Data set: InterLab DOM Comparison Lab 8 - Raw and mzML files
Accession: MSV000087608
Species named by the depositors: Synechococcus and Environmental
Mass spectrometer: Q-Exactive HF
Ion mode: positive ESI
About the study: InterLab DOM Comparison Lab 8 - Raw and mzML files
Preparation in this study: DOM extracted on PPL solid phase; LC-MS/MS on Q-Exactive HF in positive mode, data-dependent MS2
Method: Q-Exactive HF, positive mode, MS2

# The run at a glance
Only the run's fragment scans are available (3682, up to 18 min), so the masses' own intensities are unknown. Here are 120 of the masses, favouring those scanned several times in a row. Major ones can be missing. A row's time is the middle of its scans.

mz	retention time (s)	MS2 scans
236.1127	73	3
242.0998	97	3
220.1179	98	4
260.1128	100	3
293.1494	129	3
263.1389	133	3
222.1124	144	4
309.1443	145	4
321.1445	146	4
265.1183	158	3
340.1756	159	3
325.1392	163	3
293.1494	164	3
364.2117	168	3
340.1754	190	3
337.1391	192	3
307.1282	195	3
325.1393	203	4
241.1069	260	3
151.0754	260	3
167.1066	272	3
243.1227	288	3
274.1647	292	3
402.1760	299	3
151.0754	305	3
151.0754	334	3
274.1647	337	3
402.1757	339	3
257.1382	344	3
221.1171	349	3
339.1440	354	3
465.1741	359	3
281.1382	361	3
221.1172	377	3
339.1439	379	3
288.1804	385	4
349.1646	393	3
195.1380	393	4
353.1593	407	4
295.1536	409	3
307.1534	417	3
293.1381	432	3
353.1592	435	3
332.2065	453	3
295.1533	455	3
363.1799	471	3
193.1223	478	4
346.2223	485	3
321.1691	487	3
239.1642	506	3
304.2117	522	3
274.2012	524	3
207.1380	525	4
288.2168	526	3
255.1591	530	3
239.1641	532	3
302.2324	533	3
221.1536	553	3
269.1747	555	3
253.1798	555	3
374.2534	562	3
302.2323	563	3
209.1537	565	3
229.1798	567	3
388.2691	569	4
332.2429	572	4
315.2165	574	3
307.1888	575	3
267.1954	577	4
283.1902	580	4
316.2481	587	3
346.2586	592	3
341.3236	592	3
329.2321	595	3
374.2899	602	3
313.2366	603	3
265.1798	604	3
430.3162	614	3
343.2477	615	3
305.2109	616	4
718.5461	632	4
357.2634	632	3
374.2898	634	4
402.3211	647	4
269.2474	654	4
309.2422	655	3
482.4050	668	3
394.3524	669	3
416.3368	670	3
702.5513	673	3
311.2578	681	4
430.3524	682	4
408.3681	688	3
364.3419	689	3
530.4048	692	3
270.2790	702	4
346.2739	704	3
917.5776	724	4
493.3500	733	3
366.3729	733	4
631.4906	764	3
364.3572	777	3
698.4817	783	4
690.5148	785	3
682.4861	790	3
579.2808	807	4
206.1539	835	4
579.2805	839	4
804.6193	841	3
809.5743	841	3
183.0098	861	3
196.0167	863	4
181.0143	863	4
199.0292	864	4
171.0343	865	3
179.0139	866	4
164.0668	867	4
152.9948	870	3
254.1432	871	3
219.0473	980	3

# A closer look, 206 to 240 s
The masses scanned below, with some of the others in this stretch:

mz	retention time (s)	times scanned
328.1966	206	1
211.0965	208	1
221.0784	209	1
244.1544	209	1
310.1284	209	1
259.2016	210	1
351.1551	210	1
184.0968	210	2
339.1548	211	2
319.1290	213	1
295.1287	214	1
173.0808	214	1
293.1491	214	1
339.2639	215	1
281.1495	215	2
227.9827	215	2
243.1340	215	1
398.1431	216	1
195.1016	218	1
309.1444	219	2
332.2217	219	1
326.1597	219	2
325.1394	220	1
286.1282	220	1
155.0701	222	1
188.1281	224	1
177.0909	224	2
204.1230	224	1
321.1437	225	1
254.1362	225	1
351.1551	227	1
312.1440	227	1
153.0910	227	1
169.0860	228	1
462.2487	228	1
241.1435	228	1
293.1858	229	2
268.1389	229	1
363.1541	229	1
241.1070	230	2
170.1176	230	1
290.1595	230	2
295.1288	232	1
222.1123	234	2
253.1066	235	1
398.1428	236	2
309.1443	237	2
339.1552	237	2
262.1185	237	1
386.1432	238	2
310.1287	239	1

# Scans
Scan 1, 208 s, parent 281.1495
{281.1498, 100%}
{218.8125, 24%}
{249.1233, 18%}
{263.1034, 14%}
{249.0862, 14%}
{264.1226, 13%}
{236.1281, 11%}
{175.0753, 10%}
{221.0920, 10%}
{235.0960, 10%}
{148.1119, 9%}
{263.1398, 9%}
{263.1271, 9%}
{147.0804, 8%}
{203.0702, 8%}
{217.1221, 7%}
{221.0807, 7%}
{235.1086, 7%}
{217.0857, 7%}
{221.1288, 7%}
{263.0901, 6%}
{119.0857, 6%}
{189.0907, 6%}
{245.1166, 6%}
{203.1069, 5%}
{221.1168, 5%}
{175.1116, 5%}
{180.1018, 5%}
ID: Tentative composition C14H21N2O4+. A better scan would help confirm this. Estimated probability 0.89.
Fragment ions:
- 119.0857 C9H11+ loss of C5H10N2O4
- 147.0804 C10H11O+ loss of C4H10N2O3
- 148.1119 C10H14N+ loss of C4H7NO4
- 175.0753 C11H11O2+ loss of C3H10N2O2
- 175.1116 C12H15O+ loss of C2H6N2O3
- 180.1018 C10H14NO2+ loss of C4H7NO2
- 189.0907 C12H13O2+ loss of C2H8N2O2
- 203.0702 C12H11O3+
- 203.1069 C13H15O2+ loss of CH6N2O2
- 217.0857 C13H13O3+
- 221.0807 C12H13O4+ loss of C2H8N2
- 221.0920 C11H13N2O3+ loss of C3H8O
- 221.1168 C13H17O3+ loss of CH4N2O
- 221.1288 C12H17N2O2+ loss of C2H4O2
- 235.0960 C13H15O4+ loss of CH6N2
- 235.1086 C12H15N2O3+ loss of C2H6O
- 236.1281 C13H18NO3+ loss of CH3NO
- 249.1233 C13H17N2O3+ loss of CH4O
- 263.1398 C14H19N2O3+ loss of H2O
- 264.1226 C14H18NO4+ loss of NH3
- 281.1498 C14H21N2O4+ (precursor)

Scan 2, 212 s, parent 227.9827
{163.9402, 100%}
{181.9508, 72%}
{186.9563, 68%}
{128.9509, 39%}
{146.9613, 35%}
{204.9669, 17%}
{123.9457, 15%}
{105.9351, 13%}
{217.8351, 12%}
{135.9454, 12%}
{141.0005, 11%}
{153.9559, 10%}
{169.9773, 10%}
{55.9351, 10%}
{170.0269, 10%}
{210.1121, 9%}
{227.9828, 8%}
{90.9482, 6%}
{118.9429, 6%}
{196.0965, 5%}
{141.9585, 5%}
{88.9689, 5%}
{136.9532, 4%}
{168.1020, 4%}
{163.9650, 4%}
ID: Likely inorganic or metal-containing ion. Estimated probability 0.80.

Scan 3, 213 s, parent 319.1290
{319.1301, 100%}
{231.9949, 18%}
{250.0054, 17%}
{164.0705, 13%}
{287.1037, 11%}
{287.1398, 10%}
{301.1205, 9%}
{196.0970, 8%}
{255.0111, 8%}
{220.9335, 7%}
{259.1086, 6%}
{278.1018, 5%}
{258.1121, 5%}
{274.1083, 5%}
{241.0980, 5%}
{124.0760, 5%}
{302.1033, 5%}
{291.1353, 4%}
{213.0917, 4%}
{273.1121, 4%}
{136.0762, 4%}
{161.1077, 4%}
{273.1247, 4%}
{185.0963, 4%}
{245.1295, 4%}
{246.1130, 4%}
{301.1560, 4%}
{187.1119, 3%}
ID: Tentative composition C16H19N2O5+. Another ion of the same compound would help confirm this. Estimated probability 0.83.
Fragment ions:
- 124.0760 C7H10NO+ loss of C9H9NO4
- 136.0762 C8H10NO+ loss of C8H9NO4
- 161.1077 C10H13N2+ loss of C6H6O5
- 164.0705 C9H10NO2+ loss of C7H9NO3
- 185.0963 C13H13O+ loss of C3H6N2O4
- 187.1119 C13H15O+ loss of C3H4N2O4
- 196.0970 C10H14NO3+ loss of C6H5NO2
- 213.0917 C14H13O2+ loss of C2H6N2O3
- 241.0980 C14H13N2O2+ loss of C2H6O3
- 245.1295 C14H17N2O2+ loss of C2H2O3
- 246.1130 C14H16NO3+ loss of C2H3NO2
- 258.1121 C15H16NO3+ loss of CH3NO2
- 259.1086 C14H15N2O3+ loss of C2H4O2
- 273.1247 C15H17N2O3+ loss of CH2O2
- 274.1083 C15H16NO4+ loss of CH3NO
- 287.1037 C15H15N2O4+ loss of CH4O
- 291.1353 C15H19N2O4+ loss of CO
- 302.1033 C16H16NO5+ loss of NH3
- 319.1301 C16H19N2O5+ (precursor)

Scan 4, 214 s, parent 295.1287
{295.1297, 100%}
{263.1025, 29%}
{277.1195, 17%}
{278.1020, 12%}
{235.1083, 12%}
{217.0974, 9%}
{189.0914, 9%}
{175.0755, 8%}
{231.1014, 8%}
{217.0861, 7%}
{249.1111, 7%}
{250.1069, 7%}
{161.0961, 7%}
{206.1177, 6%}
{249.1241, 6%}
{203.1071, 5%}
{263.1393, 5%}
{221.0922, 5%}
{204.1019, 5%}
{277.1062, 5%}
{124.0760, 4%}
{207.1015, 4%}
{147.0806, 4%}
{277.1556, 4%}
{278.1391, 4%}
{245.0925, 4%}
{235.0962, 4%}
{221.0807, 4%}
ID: C14H19N2O5+; most likely C14H18N2O5 as [M+H]+. No structure assigned. Estimated probability 0.84.
Fragment ions:
- 124.0760 C7H10NO+ loss of C7H9NO4
- 147.0806 C10H11O+ loss of C4H8N2O4
- 161.0961 C11H13O+ loss of C3H6N2O4
- 175.0755 C11H11O2+ loss of C3H8N2O3
- 189.0914 C12H13O2+ loss of C2H6N2O3
- 203.1071 C13H15O2+ loss of CH4N2O3
- 204.1019 C12H14NO2+ loss of C2H5NO3
- 206.1177 C12H16NO2+ loss of C2H3NO3
- 207.1015 C12H15O3+ loss of C2H4N2O2
- 217.0861 C13H13O3+ loss of CH6N2O2
- 217.0974 C12H13N2O2+ loss of C2H6O3
- 221.0807 C12H13O4+ loss of C2H6N2O
- 221.0922 C11H13N2O3+ loss of C3H6O2
- 235.0962 C13H15O4+ loss of CH4N2O
- 235.1083 C12H15N2O3+ loss of C2H4O2
- 245.0925 C13H13N2O3+
- 249.1241 C13H17N2O3+ loss of CH2O2
- 250.1069 C13H16NO4+ loss of CH3NO
- 263.1025 C13H15N2O4+ loss of CH4O
- 277.1195 C14H17N2O4+ loss of H2O
- 278.1020 C14H16NO5+ loss of NH3
- 295.1297 C14H19N2O5+ (precursor)
Chance of each structure for C14H18N2O5 [M+H]+:
- Aspartame, COC(=O)C(Cc1ccccc1)NC(=O)C(N)CC(=O)O (0.45)
- NC(=O)CCC(NC(Cc1ccccc1)C(=O)O)C(=O)O (0.19)
- not listed (0.36)

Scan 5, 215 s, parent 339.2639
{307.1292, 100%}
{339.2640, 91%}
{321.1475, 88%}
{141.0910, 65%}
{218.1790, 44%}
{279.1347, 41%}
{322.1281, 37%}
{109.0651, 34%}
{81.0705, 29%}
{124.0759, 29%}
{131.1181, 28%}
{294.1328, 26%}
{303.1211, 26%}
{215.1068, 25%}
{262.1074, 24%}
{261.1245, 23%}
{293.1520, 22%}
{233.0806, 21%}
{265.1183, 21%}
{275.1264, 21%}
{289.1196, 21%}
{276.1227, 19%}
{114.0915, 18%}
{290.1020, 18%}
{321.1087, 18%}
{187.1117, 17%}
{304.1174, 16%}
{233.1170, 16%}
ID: Low-mass fragments fit 141.0910 C8H13O2+, 131.1181 C6H15N2O+, 124.0759 C7H10NO+, 114.0915 C6H12NO+, 109.0651 C7H9O+, 81.0705 C6H9+.

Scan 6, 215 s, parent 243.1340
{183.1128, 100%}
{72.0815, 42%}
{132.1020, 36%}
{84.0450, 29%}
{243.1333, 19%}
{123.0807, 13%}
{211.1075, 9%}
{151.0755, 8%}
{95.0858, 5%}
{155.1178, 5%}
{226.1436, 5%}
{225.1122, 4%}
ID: C11H19N2O4+; most likely C11H18N2O4 as [M+H]+. No structure assigned. Estimated probability 0.71. Likely class: Carboxylic acids and derivatives.
Fragment ions:
- 72.0815 C4H10N+ loss of C7H9NO4
- 84.0450 C4H6NO+ loss of C7H13NO3
- 95.0858 C7H11+ loss of C4H8N2O4
- 123.0807 C8H11O+ loss of C3H8N2O3
- 132.1020 C6H14NO2+ loss of C5H5NO2
- 151.0755 C9H11O2+ loss of C2H8N2O2
- 155.1178 C8H15N2O+ loss of C3H4O3
- 183.1128 C9H15N2O2+ loss of C2H4O2
- 211.1075 C10H15N2O3+ loss of CH4O
- 243.1333 C11H19N2O4+ (precursor)

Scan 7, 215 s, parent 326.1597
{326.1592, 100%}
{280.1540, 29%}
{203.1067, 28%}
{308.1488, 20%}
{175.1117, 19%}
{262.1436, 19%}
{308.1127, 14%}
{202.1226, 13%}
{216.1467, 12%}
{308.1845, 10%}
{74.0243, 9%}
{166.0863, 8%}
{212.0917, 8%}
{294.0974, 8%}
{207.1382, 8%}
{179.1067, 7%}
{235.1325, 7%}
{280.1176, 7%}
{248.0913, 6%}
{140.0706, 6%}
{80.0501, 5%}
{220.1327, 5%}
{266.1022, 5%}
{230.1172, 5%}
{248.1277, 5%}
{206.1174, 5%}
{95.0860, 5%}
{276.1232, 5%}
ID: C16H24NO6+; most likely C16H23NO6 as [M+H]+. No structure assigned. Estimated probability 0.93. Likely class: Carboxylic acids and derivatives.
Fragment ions:
- 74.0243 C2H4NO2+
- 80.0501 C5H6N+
- 95.0860 C7H11+
- 140.0706 C7H10NO2+ loss of C9H14O4
- 166.0863 C9H12NO2+ loss of C7H12O4
- 175.1117 C12H15O+ loss of C4H9NO5
- 179.1067 C11H15O2+ loss of C5H9NO4
- 202.1226 C13H16NO+ loss of C3H8O5
- 203.1067 C13H15O2+ loss of C3H9NO4
- 206.1174 C12H16NO2+ loss of C4H8O4
- 207.1382 C13H19O2+ loss of C3H5NO4
- 212.0917 C10H14NO4+ loss of C6H10O2
- 220.1327 C13H18NO2+ loss of C3H6O4
- 230.1172 C14H16NO2+
- 235.1325 C14H19O3+ loss of C2H5NO3
- 248.0913 C13H14NO4+
- 248.1277 C14H18NO3+ loss of C2H6O3
- 262.1436 C15H20NO3+ loss of CH2O2 + H2O
- 266.1022 C13H16NO5+ loss of C3H8O
- 276.1232 C15H18NO4+
- 280.1176 C14H18NO5+ loss of C2H6O
- 280.1540 C15H22NO4+ loss of CH2O2
- 326.1592 C16H24NO6+ (precursor)
Chance of each structure for C16H23NO6 [M+H]+:
- COC(=O)CC1C(C(C)=CC=CC(C)C(=O)O)CNC1C(=O)O (in silico) (0.09)
- CC(=CC=CC(C)(C)C(=O)O)C1CNC(C(=O)O)C1CC(=O)O (0.06)
- COC(=O)C(C)C=CC=C(C)C1CNC(C(=O)O)C1CC(=O)O (in silico) (0.03)
- not listed (0.82)

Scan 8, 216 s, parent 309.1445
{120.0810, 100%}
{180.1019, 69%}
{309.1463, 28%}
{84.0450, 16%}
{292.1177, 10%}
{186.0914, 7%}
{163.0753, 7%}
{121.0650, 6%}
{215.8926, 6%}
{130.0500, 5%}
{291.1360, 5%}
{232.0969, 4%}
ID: C15H21N2O5+; most likely C15H20N2O5 as [M+H]+. No structure assigned. Estimated probability 0.98.
Fragment ions:
- 84.0450 C4H6NO+
- 120.0810 C8H10N+ loss of C7H11NO5
- 121.0650 C8H9O+ loss of C7H12N2O4
- 130.0500 C5H8NO3+ loss of C10H13NO2
- 163.0753 C10H11O2+ loss of C5H10N2O3
- 180.1019 C10H14NO2+ loss of C5H7NO3
- 186.0914 C12H12NO+ loss of C3H9NO4
- 232.0969 C13H14NO3+ loss of C2H7NO2
- 292.1177 C15H18NO5+ loss of NH3
- 309.1463 C15H21N2O5+ (precursor)
Chance of each structure for C15H20N2O5 [M+H]+:
- COC(=O)C(Cc1ccccc1)NC(=O)CCC(N)C(=O)O (in silico) (0.23)
- not listed (0.77)

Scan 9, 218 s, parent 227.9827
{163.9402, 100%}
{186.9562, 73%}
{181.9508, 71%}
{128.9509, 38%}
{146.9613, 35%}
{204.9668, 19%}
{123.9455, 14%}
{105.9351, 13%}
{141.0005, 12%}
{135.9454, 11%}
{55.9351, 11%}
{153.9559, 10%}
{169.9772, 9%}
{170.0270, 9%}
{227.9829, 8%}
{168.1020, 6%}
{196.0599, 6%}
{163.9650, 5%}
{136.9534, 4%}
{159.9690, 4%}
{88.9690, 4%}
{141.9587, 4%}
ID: Likely inorganic or metal-containing ion. Estimated probability 0.80.

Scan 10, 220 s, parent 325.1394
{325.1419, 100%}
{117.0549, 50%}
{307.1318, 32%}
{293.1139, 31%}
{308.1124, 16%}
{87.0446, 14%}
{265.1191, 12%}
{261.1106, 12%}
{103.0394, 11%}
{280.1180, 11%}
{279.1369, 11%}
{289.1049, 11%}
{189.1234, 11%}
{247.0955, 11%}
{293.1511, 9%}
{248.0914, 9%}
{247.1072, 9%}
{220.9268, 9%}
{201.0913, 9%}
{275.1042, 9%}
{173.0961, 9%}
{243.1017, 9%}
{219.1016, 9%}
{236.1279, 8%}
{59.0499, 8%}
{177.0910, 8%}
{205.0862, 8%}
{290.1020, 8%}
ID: Tentative composition C15H21N2O6+. A better scan would help confirm this. Estimated probability 0.74.
Fragment ions:
- 59.0499 C3H7O+
- 87.0446 C4H7O2+
- 103.0394 C4H7O3+
- 117.0549 C5H9O3+
- 173.0961 C12H13O+ loss of C3H8N2O5
- 177.0910 C11H13O2+ loss of C4H8N2O4
- 189.1234 C8H17N2O3+ loss of C7H4O3
- 201.0913 C13H13O2+ loss of C2H8N2O4
- 205.0862 C12H13O3+ loss of C3H8N2O3
- 219.1016 C13H15O3+ loss of C2H6N2O3
- 236.1279 C13H18NO3+ loss of C2H3NO3
- 248.0914 C13H14NO4+ loss of C2H7NO2
- 265.1191 C13H17N2O4+ loss of C2H4O2
- 275.1042 C14H15N2O4+
- 280.1180 C14H18NO5+ loss of CH3NO
- 290.1020 C15H16NO5+ loss of H2O + NH3
- 293.1139 C14H17N2O5+ loss of CH4O
- 325.1419 C15H21N2O6+ (precursor)

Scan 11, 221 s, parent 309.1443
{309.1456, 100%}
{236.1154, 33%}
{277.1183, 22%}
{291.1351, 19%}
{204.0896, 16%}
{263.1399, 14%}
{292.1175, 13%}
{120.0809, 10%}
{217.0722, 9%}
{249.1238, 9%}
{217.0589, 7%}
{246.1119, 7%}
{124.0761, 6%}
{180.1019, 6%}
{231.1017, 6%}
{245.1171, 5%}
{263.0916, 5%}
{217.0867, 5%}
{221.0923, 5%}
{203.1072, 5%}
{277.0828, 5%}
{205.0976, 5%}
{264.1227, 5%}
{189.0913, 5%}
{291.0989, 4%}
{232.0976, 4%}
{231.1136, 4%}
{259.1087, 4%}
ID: Ion formula C15H21N2O5+; adduct and structure open. Estimated probability 0.96.
Fragment ions:
- 120.0809 C8H10N+ loss of C7H11NO5
- 124.0761 C7H10NO+ loss of C8H11NO4
- 180.1019 C10H14NO2+ loss of C5H7NO3
- 189.0913 C12H13O2+ loss of C3H8N2O3
- 203.1072 C13H15O2+ loss of C2H6N2O3
- 204.0896 C11H12N2O2+•
- 205.0976 C11H13N2O2+ loss of C4H8O3
- 217.0867 C13H13O3+ loss of C2H8N2O2
- 221.0923 C11H13N2O3+ loss of C4H8O2
- 231.1017 C14H15O3+ loss of CH6N2O2
- 231.1136 C13H15N2O2+ loss of C2H6O3
- 232.0976 C13H14NO3+ loss of C2H7NO2
- 236.1154 C12H16N2O3+•
- 249.1238 C13H17N2O3+ loss of C2H4O2
- 259.1087 C14H15N2O3+
- 263.0916 C14H15O5+ loss of CH6N2
- 263.1399 C14H19N2O3+ loss of CH2O2
- 264.1227 C14H18NO4+ loss of CH3NO
- 277.1183 C14H17N2O4+ loss of CH4O
- 291.1351 C15H19N2O4+ loss of H2O
- 309.1456 C15H21N2O5+ (precursor)

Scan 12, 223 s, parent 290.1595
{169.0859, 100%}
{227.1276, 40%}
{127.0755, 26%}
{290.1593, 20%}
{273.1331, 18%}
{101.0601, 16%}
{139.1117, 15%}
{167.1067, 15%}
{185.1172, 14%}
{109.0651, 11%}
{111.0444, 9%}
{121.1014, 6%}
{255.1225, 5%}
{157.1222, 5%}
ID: Ion formula C13H24NO6+; adduct and structure open. Estimated probability 0.99.
Fragment ions:
- 101.0601 C5H9O2+ loss of C8H15NO4
- 109.0651 C7H9O+ loss of C6H15NO5
- 111.0444 C6H7O2+ loss of C7H17NO4
- 121.1014 C9H13+ loss of C4H11NO6
- 127.0755 C7H11O2+ loss of C6H13NO4
- 139.1117 C9H15O+ loss of C4H9NO5
- 157.1222 C9H17O2+ loss of C4H7NO4
- 167.1067 C10H15O2+ loss of C3H9NO4
- 169.0859 C9H13O3+ loss of C4H11NO3
- 185.1172 C10H17O3+ loss of C3H7NO3
- 227.1276 C12H19O4+ loss of CH5NO2
- 255.1225 C13H19O5+ loss of H2O + NH3
- 273.1331 C13H21O6+ loss of NH3
- 290.1593 C13H24NO6+ (precursor)

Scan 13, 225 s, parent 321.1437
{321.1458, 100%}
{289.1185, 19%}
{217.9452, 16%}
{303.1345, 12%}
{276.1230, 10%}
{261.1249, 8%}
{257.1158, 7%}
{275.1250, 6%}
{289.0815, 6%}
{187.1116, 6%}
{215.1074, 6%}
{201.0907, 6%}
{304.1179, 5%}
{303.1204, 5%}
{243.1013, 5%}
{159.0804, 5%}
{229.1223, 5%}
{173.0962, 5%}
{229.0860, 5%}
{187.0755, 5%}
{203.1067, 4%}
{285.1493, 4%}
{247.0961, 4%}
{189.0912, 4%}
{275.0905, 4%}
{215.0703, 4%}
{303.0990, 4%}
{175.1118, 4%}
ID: Tentative composition C16H21N2O5+. A better scan would help confirm this. Estimated probability 0.81.
Fragment ions:
- 159.0804 C11H11O+ loss of C5H10N2O4
- 173.0962 C12H13O+ loss of C4H8N2O4
- 175.1118 C12H15O+ loss of C4H6N2O4
- 187.0755 C12H11O2+ loss of C4H10N2O3
- 187.1116 C13H15O+ loss of C3H6N2O4
- 189.0912 C12H13O2+ loss of C4H8N2O3
- 201.0907 C13H13O2+ loss of C3H8N2O3
- 203.1067 C13H15O2+ loss of C3H6N2O3
- 215.0703 C13H11O3+ loss of C3H10N2O2
- 215.1074 C14H15O2+ loss of C2H6N2O3
- 229.0860 C14H13O3+ loss of C2H8N2O2
- 229.1223 C15H17O2+ loss of CH4N2O3
- 243.1013 C15H15O3+ loss of CH6N2O2
- 247.0961 C14H15O4+ loss of C2H6N2O
- 261.1249 C14H17N2O3+ loss of C2H4O2
- 276.1230 C15H18NO4+ loss of CH3NO
- 289.1185 C15H17N2O4+ loss of CH4O
- 303.1345 C16H19N2O4+ loss of H2O
- 304.1179 C16H18NO5+ loss of NH3
- 321.1458 C16H21N2O5+ (precursor)

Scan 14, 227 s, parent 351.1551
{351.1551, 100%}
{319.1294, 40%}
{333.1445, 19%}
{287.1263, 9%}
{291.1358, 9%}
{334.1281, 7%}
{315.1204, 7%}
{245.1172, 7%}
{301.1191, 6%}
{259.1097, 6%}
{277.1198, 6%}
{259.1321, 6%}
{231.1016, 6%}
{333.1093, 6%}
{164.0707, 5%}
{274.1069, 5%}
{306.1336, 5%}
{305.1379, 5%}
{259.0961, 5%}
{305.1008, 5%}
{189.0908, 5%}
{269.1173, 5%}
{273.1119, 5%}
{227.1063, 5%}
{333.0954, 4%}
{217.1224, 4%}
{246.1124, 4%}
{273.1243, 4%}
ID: Tentative composition C17H23N2O6+. Estimated probability 0.75.
Fragment ions:
- 164.0707 C9H10NO2+ loss of C8H13NO4
- 189.0908 C12H13O2+ loss of C5H10N2O4
- 217.1224 C14H17O2+ loss of C3H6N2O4
- 227.1063 C15H15O2+ loss of C2H8N2O4
- 231.1016 C14H15O3+ loss of C3H8N2O3
- 245.1172 C15H17O3+ loss of C2H6N2O3
- 246.1124 C14H16NO3+ loss of C3H7NO3
- 259.0961 C15H15O4+ loss of C2H8N2O2
- 273.1119 C16H17O4+ loss of CH6N2O2
- 273.1243 C15H17N2O3+ loss of C2H6O3
- 277.1198 C14H17N2O4+ loss of C3H6O2
- 301.1191 C16H17N2O4+
- 306.1336 C16H20NO5+ loss of CH3NO
- 319.1294 C16H19N2O5+ loss of CH4O
- 333.1445 C17H21N2O5+ loss of H2O
- 351.1551 C17H23N2O6+ (precursor)

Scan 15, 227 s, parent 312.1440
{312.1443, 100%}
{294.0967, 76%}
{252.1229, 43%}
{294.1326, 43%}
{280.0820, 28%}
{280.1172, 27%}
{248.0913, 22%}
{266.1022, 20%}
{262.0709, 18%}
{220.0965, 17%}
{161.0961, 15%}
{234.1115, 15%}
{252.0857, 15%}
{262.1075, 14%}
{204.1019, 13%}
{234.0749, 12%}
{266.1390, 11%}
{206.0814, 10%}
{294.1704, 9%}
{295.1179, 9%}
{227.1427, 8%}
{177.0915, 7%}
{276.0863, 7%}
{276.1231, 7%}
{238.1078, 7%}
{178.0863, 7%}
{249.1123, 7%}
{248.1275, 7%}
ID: Tentative composition C15H22NO6+. Another ion of the same compound would help confirm this.

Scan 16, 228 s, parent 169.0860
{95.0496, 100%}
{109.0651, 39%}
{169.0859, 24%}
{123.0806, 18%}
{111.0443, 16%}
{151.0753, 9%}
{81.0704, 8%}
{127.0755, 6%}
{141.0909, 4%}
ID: Ion formula C9H13O3+; adduct and structure open. Estimated probability 0.99.
Fragment ions:
- 81.0704 C6H9+ loss of C3H4O3
- 95.0496 C6H7O+ loss of C3H6O2
- 109.0651 C7H9O+ loss of C2H4O2
- 111.0443 C6H7O2+ loss of C3H6O
- 123.0806 C8H11O+ loss of CH2O2
- 127.0755 C7H11O2+ loss of C2H2O
- 141.0909 C8H13O2+ loss of CO
- 151.0753 C9H11O2+ loss of H2O
- 169.0859 C9H13O3+ (precursor)

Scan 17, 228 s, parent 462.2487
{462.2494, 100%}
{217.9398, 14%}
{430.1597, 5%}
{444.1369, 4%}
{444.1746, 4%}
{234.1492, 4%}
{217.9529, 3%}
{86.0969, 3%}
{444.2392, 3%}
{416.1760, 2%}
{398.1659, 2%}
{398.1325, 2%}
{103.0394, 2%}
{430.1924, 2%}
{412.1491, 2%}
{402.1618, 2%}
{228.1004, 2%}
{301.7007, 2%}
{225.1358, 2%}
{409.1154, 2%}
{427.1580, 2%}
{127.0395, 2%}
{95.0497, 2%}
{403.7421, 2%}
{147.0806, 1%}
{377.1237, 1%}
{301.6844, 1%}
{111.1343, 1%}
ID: Precursor loses H2O to 444.2392. Low-mass fragments fit 127.0395 C6H7O3+, 103.0394 C4H7O3+, 95.0497 C6H7O+, 86.0969 C5H12N+. Commonly read as 86.0969 (leucine or isoleucine immonium), though other structures fit.

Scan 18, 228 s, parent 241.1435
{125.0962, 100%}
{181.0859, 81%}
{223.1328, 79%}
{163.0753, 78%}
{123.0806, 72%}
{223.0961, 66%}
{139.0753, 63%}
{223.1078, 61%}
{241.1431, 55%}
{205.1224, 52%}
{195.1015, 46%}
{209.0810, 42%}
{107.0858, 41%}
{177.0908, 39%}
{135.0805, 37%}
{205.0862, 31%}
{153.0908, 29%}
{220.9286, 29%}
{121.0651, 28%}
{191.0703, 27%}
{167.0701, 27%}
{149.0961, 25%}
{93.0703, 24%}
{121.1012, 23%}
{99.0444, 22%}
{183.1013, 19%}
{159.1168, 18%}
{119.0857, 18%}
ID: C13H21O4+; most likely C13H20O4 as [M+H]+. No structure assigned. Estimated probability 0.94.
Fragment ions:
- 93.0703 C7H9+ loss of C6H12O4
- 99.0444 C5H7O2+ loss of C8H14O2
- 107.0858 C8H11+ loss of C5H10O4
- 119.0857 C9H11+ loss of C4H10O4
- 121.0651 C8H9O+ loss of C5H12O3
- 121.1012 C9H13+ loss of C4H8O4
- 123.0806 C8H11O+ loss of C5H10O3
- 125.0962 C8H13O+ loss of C5H8O3
- 135.0805 C9H11O+ loss of C4H10O3
- 139.0753 C8H11O2+ loss of C5H10O2
- 149.0961 C10H13O+ loss of C3H8O3
- 153.0908 C9H13O2+ loss of C4H8O2
- 159.1168 C12H15+
- 163.0753 C10H11O2+
- 167.0701 C9H11O3+ loss of C4H10O
- 177.0908 C11H13O2+
- 181.0859 C10H13O3+ loss of C3H8O
- 183.1013 C10H15O3+ loss of C3H6O
- 195.1015 C11H15O3+ loss of C2H6O
- 205.1224 C13H17O2+ loss of 2 H2O
- 223.1328 C13H19O3+ loss of H2O
- 241.1431 C13H21O4+ (precursor)

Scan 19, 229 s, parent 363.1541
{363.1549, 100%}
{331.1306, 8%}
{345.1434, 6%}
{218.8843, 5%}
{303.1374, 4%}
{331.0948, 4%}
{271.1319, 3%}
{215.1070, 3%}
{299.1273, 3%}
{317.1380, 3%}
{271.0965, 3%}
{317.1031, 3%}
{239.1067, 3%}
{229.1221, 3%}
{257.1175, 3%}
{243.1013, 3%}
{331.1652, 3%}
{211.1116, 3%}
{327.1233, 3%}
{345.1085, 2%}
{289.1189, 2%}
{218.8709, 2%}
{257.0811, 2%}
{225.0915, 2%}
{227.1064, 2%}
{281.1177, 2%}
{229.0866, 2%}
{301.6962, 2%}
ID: Precursor loses H2O to 345.1434.

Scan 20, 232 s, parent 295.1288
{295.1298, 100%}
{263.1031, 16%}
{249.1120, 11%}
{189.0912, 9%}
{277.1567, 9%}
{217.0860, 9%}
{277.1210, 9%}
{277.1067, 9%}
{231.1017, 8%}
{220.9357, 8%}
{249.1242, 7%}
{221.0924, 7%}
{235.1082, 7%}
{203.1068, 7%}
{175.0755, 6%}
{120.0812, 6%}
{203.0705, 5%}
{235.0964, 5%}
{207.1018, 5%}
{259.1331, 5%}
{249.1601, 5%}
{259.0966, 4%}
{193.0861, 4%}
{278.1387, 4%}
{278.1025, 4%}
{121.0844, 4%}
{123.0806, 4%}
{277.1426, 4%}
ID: C14H19N2O5+; most likely C14H18N2O5 as [M+H]+. No structure assigned. Estimated probability 0.87.
Fragment ions:
- 120.0812 C8H10N+ loss of C6H9NO5
- 123.0806 C8H11O+ loss of C6H8N2O4
- 175.0755 C11H11O2+ loss of C3H8N2O3
- 189.0912 C12H13O2+ loss of C2H6N2O3
- 193.0861 C11H13O3+ loss of C3H6N2O2
- 203.0705 C12H11O3+ loss of C2H8N2O2
- 203.1068 C13H15O2+ loss of CH4N2O3
- 207.1018 C12H15O3+ loss of C2H4N2O2
- 217.0860 C13H13O3+ loss of CH6N2O2
- 221.0924 C11H13N2O3+ loss of C3H6O2
- 235.0964 C13H15O4+ loss of CH4N2O
- 235.1082 C12H15N2O3+ loss of C2H4O2
- 249.1242 C13H17N2O3+ loss of CH2O2
- 263.1031 C13H15N2O4+ loss of CH4O
- 278.1025 C14H16NO5+ loss of NH3
- 295.1298 C14H19N2O5+ (precursor)

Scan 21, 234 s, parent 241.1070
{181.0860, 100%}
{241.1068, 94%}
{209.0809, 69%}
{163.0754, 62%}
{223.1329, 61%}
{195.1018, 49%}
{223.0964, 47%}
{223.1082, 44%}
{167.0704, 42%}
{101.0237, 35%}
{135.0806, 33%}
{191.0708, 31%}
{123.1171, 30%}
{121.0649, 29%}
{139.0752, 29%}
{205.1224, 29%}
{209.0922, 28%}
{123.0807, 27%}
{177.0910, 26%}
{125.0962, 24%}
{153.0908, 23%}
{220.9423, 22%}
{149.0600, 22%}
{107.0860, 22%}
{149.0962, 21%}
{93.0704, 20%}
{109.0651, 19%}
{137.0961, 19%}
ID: C12H17O5+; most likely C12H16O5 as [M+H]+. No structure assigned. Estimated probability 0.85.
Fragment ions:
- 93.0704 C7H9+ loss of C5H8O5
- 101.0237 C4H5O3+ loss of C8H12O2
- 107.0860 C8H11+ loss of C4H6O5
- 109.0651 C7H9O+ loss of C5H8O4
- 121.0649 C8H9O+ loss of C4H8O4
- 123.0807 C8H11O+ loss of C4H6O4
- 123.1171 C9H15+ loss of C3H2O5
- 125.0962 C8H13O+ loss of C4H4O4
- 135.0806 C9H11O+ loss of C3H6O4
- 137.0961 C9H13O+ loss of C3H4O4
- 139.0752 C8H11O2+ loss of C4H6O3
- 149.0600 C9H9O2+ loss of C3H8O3
- 149.0962 C10H13O+ loss of C2H4O4
- 153.0908 C9H13O2+ loss of C3H4O3
- 163.0754 C10H11O2+ loss of C2H6O3
- 167.0704 C9H11O3+ loss of C3H6O2
- 177.0910 C11H13O2+ loss of CH2O2 + H2O
- 181.0860 C10H13O3+ loss of C2H4O2
- 191.0708 C11H11O3+
- 195.1018 C11H15O3+ loss of CH2O2
- 209.0809 C11H13O4+ loss of CH4O
- 223.0964 C12H15O4+ loss of H2O
- 241.1068 C12H17O5+ (precursor)

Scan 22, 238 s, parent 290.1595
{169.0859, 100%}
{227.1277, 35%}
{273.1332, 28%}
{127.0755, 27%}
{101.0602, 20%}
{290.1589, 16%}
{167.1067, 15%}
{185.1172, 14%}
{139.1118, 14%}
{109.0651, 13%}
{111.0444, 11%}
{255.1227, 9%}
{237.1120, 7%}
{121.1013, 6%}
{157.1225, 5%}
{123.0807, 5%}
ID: Ion formula C13H24NO6+; adduct and structure open. Estimated probability 0.99.
Fragment ions:
- 101.0602 C5H9O2+ loss of C8H15NO4
- 109.0651 C7H9O+ loss of C6H15NO5
- 111.0444 C6H7O2+ loss of C7H17NO4
- 121.1013 C9H13+ loss of C4H11NO6
- 123.0807 C8H11O+ loss of C5H13NO5
- 127.0755 C7H11O2+ loss of C6H13NO4
- 139.1118 C9H15O+ loss of C4H9NO5
- 157.1225 C9H17O2+ loss of C4H7NO4
- 167.1067 C10H15O2+ loss of C3H9NO4
- 169.0859 C9H13O3+ loss of C4H11NO3
- 185.1172 C10H17O3+ loss of C3H7NO3
- 227.1277 C12H19O4+ loss of CH5NO2
- 237.1120 C13H17O4+ loss of 2 H2O + NH3
- 255.1227 C13H19O5+ loss of H2O + NH3
- 273.1332 C13H21O6+ loss of NH3
- 290.1589 C13H24NO6+ (precursor)

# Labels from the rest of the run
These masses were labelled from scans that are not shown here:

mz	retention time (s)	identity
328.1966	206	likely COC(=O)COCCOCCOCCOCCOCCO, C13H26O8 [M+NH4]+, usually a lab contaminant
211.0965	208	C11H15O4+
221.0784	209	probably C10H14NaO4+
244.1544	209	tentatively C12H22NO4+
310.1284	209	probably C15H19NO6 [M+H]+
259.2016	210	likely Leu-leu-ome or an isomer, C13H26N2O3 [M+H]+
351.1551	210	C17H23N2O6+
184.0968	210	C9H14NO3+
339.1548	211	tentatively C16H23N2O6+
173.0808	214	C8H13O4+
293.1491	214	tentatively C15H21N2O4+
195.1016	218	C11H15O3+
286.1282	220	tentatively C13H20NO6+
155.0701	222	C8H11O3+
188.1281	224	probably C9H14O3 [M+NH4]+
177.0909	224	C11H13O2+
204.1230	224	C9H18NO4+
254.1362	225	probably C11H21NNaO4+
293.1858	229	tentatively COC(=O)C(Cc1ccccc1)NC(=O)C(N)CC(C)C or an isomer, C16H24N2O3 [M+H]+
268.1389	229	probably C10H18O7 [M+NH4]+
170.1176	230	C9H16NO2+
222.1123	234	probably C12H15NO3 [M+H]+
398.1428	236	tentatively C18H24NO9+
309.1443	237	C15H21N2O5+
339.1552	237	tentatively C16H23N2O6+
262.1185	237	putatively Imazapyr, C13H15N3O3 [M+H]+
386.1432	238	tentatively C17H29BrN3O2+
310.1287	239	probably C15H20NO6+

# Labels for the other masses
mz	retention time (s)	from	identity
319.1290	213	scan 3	tentatively C16H19N2O5+
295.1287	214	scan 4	probably C14H18N2O5 [M+H]+
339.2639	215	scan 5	no label
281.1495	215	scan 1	tentatively C14H21N2O4+
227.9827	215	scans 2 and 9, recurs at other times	probably an inorganic or metal-containing ion (perhaps background, or a peak's tail)
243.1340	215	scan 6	probably C11H18N2O4 [M+H]+
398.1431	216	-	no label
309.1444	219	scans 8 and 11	probably C15H20N2O5 [M+H]+
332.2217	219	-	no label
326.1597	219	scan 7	probably C16H23NO6 [M+H]+
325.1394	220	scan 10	tentatively C15H21N2O6+
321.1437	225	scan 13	tentatively C16H21N2O5+
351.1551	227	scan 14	tentatively C17H23N2O6+
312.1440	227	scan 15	tentatively C15H22NO6+
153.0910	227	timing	probably [M+H-H2O]+ of the molecule that gives 188.1281 (C9H14O3)
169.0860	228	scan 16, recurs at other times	C9H13O3+ (perhaps background, or a peak's tail)
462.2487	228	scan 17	no label
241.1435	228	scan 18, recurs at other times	probably C13H20O4 [M+H]+ (perhaps background, or a peak's tail)
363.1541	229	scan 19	no label
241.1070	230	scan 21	probably C12H16O5 [M+H]+
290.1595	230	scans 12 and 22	C13H24NO6+
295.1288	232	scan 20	probably C14H18N2O5 [M+H]+
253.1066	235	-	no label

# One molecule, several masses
- At 224 s, 2 masses probably come from one molecule, C9H14O3: 188.1281 [M+NH4]+ and 153.0910 [M+H-H2O]+.